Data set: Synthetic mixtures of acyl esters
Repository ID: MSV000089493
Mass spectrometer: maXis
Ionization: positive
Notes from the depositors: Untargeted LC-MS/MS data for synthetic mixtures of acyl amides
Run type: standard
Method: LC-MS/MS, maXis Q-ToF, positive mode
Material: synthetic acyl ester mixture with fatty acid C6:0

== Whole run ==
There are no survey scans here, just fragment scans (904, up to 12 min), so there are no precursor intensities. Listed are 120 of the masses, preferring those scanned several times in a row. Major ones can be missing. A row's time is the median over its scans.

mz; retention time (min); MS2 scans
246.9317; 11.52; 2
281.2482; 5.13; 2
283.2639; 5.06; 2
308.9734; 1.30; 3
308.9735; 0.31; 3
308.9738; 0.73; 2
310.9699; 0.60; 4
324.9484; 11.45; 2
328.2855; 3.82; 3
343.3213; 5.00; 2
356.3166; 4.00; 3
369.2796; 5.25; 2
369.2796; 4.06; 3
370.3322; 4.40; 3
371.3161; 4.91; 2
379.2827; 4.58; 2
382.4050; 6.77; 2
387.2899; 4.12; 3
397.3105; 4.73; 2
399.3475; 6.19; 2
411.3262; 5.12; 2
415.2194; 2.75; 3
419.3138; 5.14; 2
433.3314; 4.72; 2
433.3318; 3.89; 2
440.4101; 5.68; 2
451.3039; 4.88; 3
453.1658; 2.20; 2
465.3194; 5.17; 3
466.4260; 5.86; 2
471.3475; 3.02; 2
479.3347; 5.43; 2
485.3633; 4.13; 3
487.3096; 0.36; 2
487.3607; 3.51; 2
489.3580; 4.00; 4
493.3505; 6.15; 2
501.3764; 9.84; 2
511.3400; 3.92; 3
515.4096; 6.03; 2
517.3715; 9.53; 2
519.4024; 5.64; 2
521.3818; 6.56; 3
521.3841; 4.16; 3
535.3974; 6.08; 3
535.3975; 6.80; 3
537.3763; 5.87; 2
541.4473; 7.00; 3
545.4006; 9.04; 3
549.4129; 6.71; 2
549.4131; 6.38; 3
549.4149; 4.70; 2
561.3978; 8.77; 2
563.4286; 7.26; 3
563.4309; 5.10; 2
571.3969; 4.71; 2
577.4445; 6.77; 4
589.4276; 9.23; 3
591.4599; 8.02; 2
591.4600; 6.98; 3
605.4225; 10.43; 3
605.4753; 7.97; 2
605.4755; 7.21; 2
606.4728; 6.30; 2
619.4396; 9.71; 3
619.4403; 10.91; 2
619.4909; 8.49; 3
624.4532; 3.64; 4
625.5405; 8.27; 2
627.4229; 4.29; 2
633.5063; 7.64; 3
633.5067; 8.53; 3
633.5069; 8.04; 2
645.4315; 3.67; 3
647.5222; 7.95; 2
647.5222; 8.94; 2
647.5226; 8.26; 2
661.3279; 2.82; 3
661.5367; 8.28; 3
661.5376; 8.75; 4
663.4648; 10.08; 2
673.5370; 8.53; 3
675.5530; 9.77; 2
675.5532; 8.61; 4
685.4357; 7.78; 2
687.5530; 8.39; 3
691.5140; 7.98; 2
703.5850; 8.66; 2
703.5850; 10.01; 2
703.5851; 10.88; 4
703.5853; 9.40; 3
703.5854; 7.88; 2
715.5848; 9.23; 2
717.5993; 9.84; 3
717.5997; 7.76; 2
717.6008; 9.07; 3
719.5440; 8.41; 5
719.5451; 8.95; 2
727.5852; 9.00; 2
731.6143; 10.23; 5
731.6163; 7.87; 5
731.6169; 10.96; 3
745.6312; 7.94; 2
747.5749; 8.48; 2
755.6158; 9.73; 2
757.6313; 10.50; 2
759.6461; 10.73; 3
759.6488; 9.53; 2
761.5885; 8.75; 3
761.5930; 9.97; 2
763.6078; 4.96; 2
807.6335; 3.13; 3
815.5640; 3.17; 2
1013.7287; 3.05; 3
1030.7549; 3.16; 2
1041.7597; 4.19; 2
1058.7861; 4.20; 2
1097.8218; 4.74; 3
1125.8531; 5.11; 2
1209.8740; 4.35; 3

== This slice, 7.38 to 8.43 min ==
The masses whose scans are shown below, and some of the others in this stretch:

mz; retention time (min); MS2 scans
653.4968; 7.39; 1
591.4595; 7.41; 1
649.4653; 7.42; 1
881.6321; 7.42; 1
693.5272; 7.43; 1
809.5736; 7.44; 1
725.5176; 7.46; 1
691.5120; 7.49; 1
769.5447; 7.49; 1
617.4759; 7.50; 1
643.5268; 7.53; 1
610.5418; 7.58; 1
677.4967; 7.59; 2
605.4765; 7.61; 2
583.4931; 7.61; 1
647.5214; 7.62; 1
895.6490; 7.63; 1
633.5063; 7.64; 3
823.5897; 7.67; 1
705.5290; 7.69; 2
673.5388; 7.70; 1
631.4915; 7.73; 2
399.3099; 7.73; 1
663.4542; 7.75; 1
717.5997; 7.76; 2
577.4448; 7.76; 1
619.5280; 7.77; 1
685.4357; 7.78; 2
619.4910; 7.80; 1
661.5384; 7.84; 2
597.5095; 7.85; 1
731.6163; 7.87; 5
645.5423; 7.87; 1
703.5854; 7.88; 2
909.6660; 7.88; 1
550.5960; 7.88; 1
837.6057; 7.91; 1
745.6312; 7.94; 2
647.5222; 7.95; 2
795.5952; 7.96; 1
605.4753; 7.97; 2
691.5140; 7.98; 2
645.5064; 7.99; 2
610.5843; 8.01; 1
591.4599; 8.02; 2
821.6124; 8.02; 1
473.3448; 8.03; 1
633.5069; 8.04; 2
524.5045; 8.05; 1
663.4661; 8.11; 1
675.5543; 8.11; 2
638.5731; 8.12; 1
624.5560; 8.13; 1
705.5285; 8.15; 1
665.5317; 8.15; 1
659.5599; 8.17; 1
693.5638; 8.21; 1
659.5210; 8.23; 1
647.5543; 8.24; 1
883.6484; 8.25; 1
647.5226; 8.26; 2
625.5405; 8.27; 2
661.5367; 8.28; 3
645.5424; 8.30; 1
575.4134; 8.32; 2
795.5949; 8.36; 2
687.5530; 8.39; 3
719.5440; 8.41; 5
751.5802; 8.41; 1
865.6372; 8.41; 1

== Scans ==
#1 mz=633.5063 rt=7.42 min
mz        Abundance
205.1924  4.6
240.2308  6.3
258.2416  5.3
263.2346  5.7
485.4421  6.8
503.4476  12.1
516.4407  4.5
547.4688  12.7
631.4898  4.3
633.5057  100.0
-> Tentative composition C37H70NaO6+. This scan alone may not settle the call.

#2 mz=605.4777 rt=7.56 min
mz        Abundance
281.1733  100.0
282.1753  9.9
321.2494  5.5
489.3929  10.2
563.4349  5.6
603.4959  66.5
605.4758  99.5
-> Likely formula C35H66O6 ([M+Na]+, ion C35H66NaO6+). (p = 0.84). Likely class: Fatty Acyls. Another ion of the same compound would help confirm this.
Fragment ions:
- 605.4758 precursor
- 489.3929 C29H54NaO4+
- 281.1733 C16H25O4+

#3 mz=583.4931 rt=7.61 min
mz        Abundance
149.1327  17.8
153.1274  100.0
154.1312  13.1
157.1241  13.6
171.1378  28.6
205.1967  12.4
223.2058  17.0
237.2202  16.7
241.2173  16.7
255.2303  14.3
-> Comes out with scan 2, and the two masses fit one molecule, C35H66O6, as [M+Na]+ there and [M+H]+ here. The ion is then C35H67O6+.
Fragment ions:
- 255.2303 C16H31O2+
- 237.2202 C16H29O+
- 223.2058 C15H27O+
- 171.1378 C10H19O2+
- 153.1274 C10H17O+
- 149.1327 C11H17+

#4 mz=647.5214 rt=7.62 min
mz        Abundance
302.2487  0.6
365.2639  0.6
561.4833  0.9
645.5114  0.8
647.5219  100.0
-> Tentative composition C38H72NaO6+. (p = 0.51).
Chance of each structure for C38H72O6 [M+Na]+:
- 0.10 4,7-di(decanoyloxy)octyl decanoate, CCCCCCCCCC(=O)OCCCC(CCC(C)OC(=O)CCCCCCCCC)OC(=O)CCCCCCCCC
- 0.90 none of these
Fragment ions:
- 647.5219 precursor
- 561.4833 C34H66NaO4+
- 365.2639 C20H38NaO4+

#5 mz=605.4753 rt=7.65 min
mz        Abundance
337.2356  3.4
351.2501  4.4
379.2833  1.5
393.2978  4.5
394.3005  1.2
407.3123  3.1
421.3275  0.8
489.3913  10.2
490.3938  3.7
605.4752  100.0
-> Tentative composition C35H66NaO6+. (p = 0.61).
Fragment ions:
- 605.4752 precursor
- 489.3913 C29H54NaO4+
- 421.3275 C24H46NaO4+
- 407.3123 C23H44NaO4+
- 379.2833 C23H39O4+
- 351.2501 C19H36NaO4+

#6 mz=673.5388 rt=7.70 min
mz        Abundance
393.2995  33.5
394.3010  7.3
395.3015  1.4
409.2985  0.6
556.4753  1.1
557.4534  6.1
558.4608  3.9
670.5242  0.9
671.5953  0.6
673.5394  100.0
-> Tentative composition C40H74NaO6+. (p = 0.71).
Fragment ions:
- 673.5394 precursor
- 557.4534 C34H62NaO4+
- 393.2995 C24H41O4+

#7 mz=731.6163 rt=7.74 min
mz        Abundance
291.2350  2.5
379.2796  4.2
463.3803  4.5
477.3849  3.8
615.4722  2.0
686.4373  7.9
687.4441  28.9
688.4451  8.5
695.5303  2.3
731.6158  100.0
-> Tentative composition C44H84NaO6+. This scan alone may not settle the call.

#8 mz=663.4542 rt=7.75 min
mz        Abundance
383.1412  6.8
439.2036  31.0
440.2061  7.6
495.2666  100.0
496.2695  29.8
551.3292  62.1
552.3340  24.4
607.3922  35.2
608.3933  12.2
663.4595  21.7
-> [M+H]+ of Tris(2,4-di-tert-butylphenyl)phosphate (C42H63O4P); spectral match. c1cc(C(C)(C)C)cc(C(C)(C)C)c1OP(=O)(Oc1ccc(C(C)(C)C)cc1C(C)(C)C)Oc1ccc(C(C)(C)C)cc1C(C)(C)C.
Fragment ions:
- 663.4595 precursor
- 607.3922 C38H56O4P+
- 551.3292 C34H48O4P+
- 495.2666 C30H40O4P+
- 439.2036 C26H32O4P+
- 383.1412 C22H24O4P+

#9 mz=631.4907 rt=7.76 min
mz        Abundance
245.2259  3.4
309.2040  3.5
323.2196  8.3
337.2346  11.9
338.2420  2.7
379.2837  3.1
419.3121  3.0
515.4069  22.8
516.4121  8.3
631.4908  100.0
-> Tentative composition C37H68NaO6+.
Fragment ions:
- 631.4908 precursor
- 515.4069 C31H56NaO4+
- 419.3121 C24H44NaO4+
- 379.2837 C23H39O4+
- 337.2346 C18H34NaO4+
- 245.2259 C18H29+

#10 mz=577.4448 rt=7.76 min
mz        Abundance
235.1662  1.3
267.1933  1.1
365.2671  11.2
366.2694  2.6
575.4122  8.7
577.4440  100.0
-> Tentative composition C33H62NaO6+. (p = 0.52).
Fragment ions:
- 577.4440 precursor
- 267.1933 C14H28NaO3+
- 235.1662 C13H24NaO2+

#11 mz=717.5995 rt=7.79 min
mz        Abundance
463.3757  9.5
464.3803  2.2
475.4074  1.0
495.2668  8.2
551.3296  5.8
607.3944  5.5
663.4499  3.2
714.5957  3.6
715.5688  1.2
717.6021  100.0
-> Tentative composition C43H82NaO6+. This scan alone may not settle the call.

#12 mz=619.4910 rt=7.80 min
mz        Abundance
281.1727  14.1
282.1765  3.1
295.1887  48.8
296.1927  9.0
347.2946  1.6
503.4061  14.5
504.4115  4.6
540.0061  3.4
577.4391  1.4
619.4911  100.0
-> Tentative composition C36H68NaO6+. This scan alone may not settle the call. (p = 0.78).
Fragment ions:
- 619.4911 precursor
- 503.4061 C30H56NaO4+
- 281.1727 C14H26NaO4+

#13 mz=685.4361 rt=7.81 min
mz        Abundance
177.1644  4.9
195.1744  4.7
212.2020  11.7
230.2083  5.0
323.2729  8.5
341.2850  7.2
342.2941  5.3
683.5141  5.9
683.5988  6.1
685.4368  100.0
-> Elutes with scan 8, and together they fit one molecule, C42H63O4P, as [M+H]+ there and [M+Na]+ here. The ion is then C42H63NaO4P+.

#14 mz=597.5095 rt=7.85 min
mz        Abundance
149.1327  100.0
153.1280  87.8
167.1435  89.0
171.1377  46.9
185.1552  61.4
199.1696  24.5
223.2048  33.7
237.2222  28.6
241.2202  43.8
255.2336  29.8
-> Likely formula C36H68O6 ([M+H]+, ion C36H69O6+). This scan alone may not settle the call. (p = 0.89).
Fragment ions:
- 223.2048 C15H27O+
- 199.1696 C12H23O2+
- 171.1377 C10H19O2+
- 167.1435 C11H19O+
- 153.1280 C10H17O+
- 149.1327 C11H17+

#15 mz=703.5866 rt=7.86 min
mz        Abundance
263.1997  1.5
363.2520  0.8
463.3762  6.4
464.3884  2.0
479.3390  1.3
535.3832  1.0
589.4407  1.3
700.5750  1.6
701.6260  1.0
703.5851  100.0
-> Tentative composition C42H80NaO6+. This scan alone may not settle the call. (p = 0.80).
Fragment ions:
- 703.5851 precursor
- 589.4407 C34H62NaO6+
- 363.2520 C22H35O4+
- 263.1997 C17H27O2+

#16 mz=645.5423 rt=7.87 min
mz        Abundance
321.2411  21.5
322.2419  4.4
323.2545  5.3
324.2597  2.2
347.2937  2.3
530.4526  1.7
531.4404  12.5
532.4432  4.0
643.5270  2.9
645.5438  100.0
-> Tentative composition C39H74NaO5+.
Fragment ions:
- 645.5438 precursor
- 347.2937 C23H39O2+
- 323.2545 C18H36NaO3+
- 321.2411 C20H33O3+

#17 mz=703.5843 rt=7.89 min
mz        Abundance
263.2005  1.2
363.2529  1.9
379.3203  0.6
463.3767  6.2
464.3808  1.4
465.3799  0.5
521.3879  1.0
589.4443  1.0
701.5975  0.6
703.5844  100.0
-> Tentative composition C42H80NaO6+. This scan alone may not settle the call. (p = 0.80).
Fragment ions:
- 703.5844 precursor
- 589.4443 C34H62NaO6+
- 379.3203 C24H43O3+
- 363.2529 C22H35O4+
- 263.2005 C17H27O2+

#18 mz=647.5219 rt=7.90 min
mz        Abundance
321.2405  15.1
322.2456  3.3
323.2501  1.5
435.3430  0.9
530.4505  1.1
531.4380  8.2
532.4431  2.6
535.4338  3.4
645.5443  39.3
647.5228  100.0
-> Tentative composition C38H72NaO6+.

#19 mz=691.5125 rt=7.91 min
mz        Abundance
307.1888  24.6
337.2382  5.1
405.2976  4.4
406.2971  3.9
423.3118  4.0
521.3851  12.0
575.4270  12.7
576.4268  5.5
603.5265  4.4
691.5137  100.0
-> Tentative composition C39H72NaO8+. This scan alone may not settle the call. (p = 0.71).
Fragment ions:
- 691.5137 precursor
- 575.4270 C33H60NaO6+
- 521.3851 C31H53O6+
- 423.3118 C25H43O5+
- 337.2382 C20H33O4+

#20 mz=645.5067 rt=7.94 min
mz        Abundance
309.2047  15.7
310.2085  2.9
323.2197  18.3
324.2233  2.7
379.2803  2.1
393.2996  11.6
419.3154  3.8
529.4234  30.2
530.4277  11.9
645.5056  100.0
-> Tentative composition C38H70NaO6+. This scan alone may not settle the call. (p = 0.76).
Fragment ions:
- 645.5056 precursor
- 529.4234 C32H58NaO4+
- 419.3154 C26H43O4+
- 393.2996 C24H41O4+
- 379.2803 C21H40NaO4+
- 309.2047 C18H29O4+

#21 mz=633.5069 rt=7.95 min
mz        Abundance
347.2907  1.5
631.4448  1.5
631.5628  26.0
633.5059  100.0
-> Tentative composition C37H70NaO6+. This scan alone may not settle the call.

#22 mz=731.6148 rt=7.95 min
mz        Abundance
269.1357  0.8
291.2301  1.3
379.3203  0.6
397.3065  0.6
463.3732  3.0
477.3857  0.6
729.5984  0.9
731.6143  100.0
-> Tentative composition C44H84NaO6+. (p = 0.51).
Fragment ions:
- 731.6143 precursor
- 463.3732 C27H52NaO4+
- 379.3203 C24H43O3+
- 269.1357 C12H22NaO5+

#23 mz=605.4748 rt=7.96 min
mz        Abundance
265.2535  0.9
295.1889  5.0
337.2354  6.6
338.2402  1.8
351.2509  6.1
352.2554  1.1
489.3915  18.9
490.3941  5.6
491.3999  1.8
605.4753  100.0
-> Tentative composition C35H66NaO6+. This scan alone may not settle the call. (p = 0.66).
Fragment ions:
- 605.4753 precursor
- 489.3915 C29H54NaO4+
- 295.1889 C17H27O4+

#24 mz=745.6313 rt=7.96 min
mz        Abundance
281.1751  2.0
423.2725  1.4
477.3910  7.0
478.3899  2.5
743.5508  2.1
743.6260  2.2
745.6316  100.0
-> Tentative composition C45H86NaO6+. (p = 0.51).
Fragment ions:
- 423.2725 C22H40NaO6+
- 281.1751 C16H25O4+

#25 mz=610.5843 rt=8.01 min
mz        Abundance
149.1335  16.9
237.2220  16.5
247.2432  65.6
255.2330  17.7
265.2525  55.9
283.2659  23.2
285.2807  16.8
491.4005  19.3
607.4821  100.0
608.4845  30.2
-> No confident match or formula.

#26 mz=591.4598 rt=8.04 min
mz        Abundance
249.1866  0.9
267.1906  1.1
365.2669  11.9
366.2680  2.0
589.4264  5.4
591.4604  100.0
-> Tentative composition C34H64NaO6+.

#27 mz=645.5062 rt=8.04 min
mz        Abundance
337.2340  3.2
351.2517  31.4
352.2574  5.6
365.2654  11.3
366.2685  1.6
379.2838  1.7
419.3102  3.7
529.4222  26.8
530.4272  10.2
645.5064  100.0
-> Tentative composition C38H70NaO6+. This scan alone may not settle the call. (p = 0.78).
Fragment ions:
- 645.5064 precursor
- 529.4222 C32H58NaO4+
- 379.2838 C23H39O4+
- 365.2654 C20H38NaO4+
- 351.2517 C21H35O4+
- 337.2340 C18H34NaO4+

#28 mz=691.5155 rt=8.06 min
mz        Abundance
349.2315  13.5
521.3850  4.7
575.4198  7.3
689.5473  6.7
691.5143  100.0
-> Tentative composition C39H72NaO8+. This scan alone may not settle the call.

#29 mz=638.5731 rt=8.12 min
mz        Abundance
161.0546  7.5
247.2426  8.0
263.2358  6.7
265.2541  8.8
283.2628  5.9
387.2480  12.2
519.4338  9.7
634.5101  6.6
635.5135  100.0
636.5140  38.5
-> Tentative composition C39H76NO5+. Much of the strong signal is not assigned to this ion.

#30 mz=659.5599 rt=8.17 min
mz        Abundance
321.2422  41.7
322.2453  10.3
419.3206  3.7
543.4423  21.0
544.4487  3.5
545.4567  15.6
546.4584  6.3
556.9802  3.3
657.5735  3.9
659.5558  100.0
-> Ranked ion formulas (unconfirmed): C42H75O5+ 0.44.

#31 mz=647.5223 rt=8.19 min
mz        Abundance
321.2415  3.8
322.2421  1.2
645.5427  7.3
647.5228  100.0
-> Tentative composition C38H72NaO6+.

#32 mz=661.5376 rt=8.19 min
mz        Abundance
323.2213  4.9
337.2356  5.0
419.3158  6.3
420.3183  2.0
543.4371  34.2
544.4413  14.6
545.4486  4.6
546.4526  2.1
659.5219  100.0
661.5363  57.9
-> Ranked ion formulas (unconfirmed): C36H73N2O8+ 0.17.

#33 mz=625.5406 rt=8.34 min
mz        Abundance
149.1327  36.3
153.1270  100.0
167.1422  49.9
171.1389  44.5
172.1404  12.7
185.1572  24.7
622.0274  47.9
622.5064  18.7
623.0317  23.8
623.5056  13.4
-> Tentative composition C38H73O6+.

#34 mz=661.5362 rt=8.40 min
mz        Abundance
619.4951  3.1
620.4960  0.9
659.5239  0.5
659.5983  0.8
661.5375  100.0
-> Tentative composition C39H74NaO6+. This scan alone may not settle the call.

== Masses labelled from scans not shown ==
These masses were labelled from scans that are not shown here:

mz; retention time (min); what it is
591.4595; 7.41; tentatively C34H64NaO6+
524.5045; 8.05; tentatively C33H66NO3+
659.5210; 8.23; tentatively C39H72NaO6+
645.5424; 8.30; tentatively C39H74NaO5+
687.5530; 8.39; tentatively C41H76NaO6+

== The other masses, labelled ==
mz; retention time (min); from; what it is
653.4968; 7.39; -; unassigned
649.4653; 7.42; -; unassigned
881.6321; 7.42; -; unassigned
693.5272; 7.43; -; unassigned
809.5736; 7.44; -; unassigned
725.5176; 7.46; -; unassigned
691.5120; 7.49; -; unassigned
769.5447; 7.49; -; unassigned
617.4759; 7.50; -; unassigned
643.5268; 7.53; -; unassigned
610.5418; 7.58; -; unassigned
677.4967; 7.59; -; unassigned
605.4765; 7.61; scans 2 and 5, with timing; probably [M+Na]+ of the molecule that gives 583.4931 (C35H66O6)
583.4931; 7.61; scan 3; probably C35H66O6 [M+H]+
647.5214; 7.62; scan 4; tentatively C38H72NaO6+
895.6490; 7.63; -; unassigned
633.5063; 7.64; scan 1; tentatively C37H70NaO6+
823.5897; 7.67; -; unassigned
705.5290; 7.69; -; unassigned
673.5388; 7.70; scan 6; tentatively C40H74NaO6+
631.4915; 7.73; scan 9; tentatively C37H68NaO6+
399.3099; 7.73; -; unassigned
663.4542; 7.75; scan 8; putatively Tris(2,4-di-tert-butylphenyl)phosphate, C42H63O4P [M+H]+, usually a lab contaminant
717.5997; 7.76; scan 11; tentatively C43H82NaO6+
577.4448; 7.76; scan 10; tentatively C33H62NaO6+
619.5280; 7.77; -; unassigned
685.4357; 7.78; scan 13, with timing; probably [M+Na]+ of the molecule that gives 663.4542 (putatively Tris(2,4-di-tert-butylphenyl)phosphate), usually a lab contaminant
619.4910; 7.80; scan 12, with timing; probably [M+Na]+ of the molecule that gives 597.5095 (C36H68O6)
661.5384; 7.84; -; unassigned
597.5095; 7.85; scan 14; probably C36H68O6 [M+H]+
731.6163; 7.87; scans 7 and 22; tentatively C44H84NaO6+
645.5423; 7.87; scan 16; tentatively C39H74NaO5+
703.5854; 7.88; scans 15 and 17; tentatively C42H80NaO6+
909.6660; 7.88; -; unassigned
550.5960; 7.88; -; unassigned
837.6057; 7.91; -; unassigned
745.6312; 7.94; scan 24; tentatively C45H86NaO6+
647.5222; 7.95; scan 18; tentatively C38H72NaO6+
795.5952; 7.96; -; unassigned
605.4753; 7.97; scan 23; tentatively C35H66NaO6+
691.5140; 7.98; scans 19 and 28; tentatively C39H72NaO8+
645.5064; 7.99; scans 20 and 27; tentatively C38H70NaO6+
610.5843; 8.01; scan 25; unassigned
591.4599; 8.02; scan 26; tentatively C34H64NaO6+
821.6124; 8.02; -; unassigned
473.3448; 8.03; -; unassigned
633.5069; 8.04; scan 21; tentatively C37H70NaO6+
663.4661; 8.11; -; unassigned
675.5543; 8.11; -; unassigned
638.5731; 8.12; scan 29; tentatively C39H76NO5+ (the spectrum may be mixed)
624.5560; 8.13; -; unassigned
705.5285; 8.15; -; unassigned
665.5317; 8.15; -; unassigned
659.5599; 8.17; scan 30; unassigned
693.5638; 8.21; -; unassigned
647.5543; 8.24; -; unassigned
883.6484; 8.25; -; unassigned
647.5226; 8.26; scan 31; tentatively C38H72NaO6+
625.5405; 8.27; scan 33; tentatively C38H73O6+
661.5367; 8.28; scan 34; tentatively C39H74NaO6+
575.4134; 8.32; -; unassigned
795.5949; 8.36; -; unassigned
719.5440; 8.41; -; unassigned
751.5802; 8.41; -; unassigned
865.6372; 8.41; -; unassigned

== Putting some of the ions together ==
- At 7.61 min, 2 masses probably come from one molecule, C35H66O6: 583.4931 [M+H]+ and 605.4765 [M+Na]+.
- At 7.75 min, 2 masses probably come from one molecule, putatively Tris(2,4-di-tert-butylphenyl)phosphate (C42H63O4P), usually a lab contaminant: 663.4542 [M+H]+ and 685.4357 [M+Na]+.
- At 7.85 min, 2 masses probably come from one molecule, C36H68O6: 597.5095 [M+H]+ and 619.4910 [M+Na]+.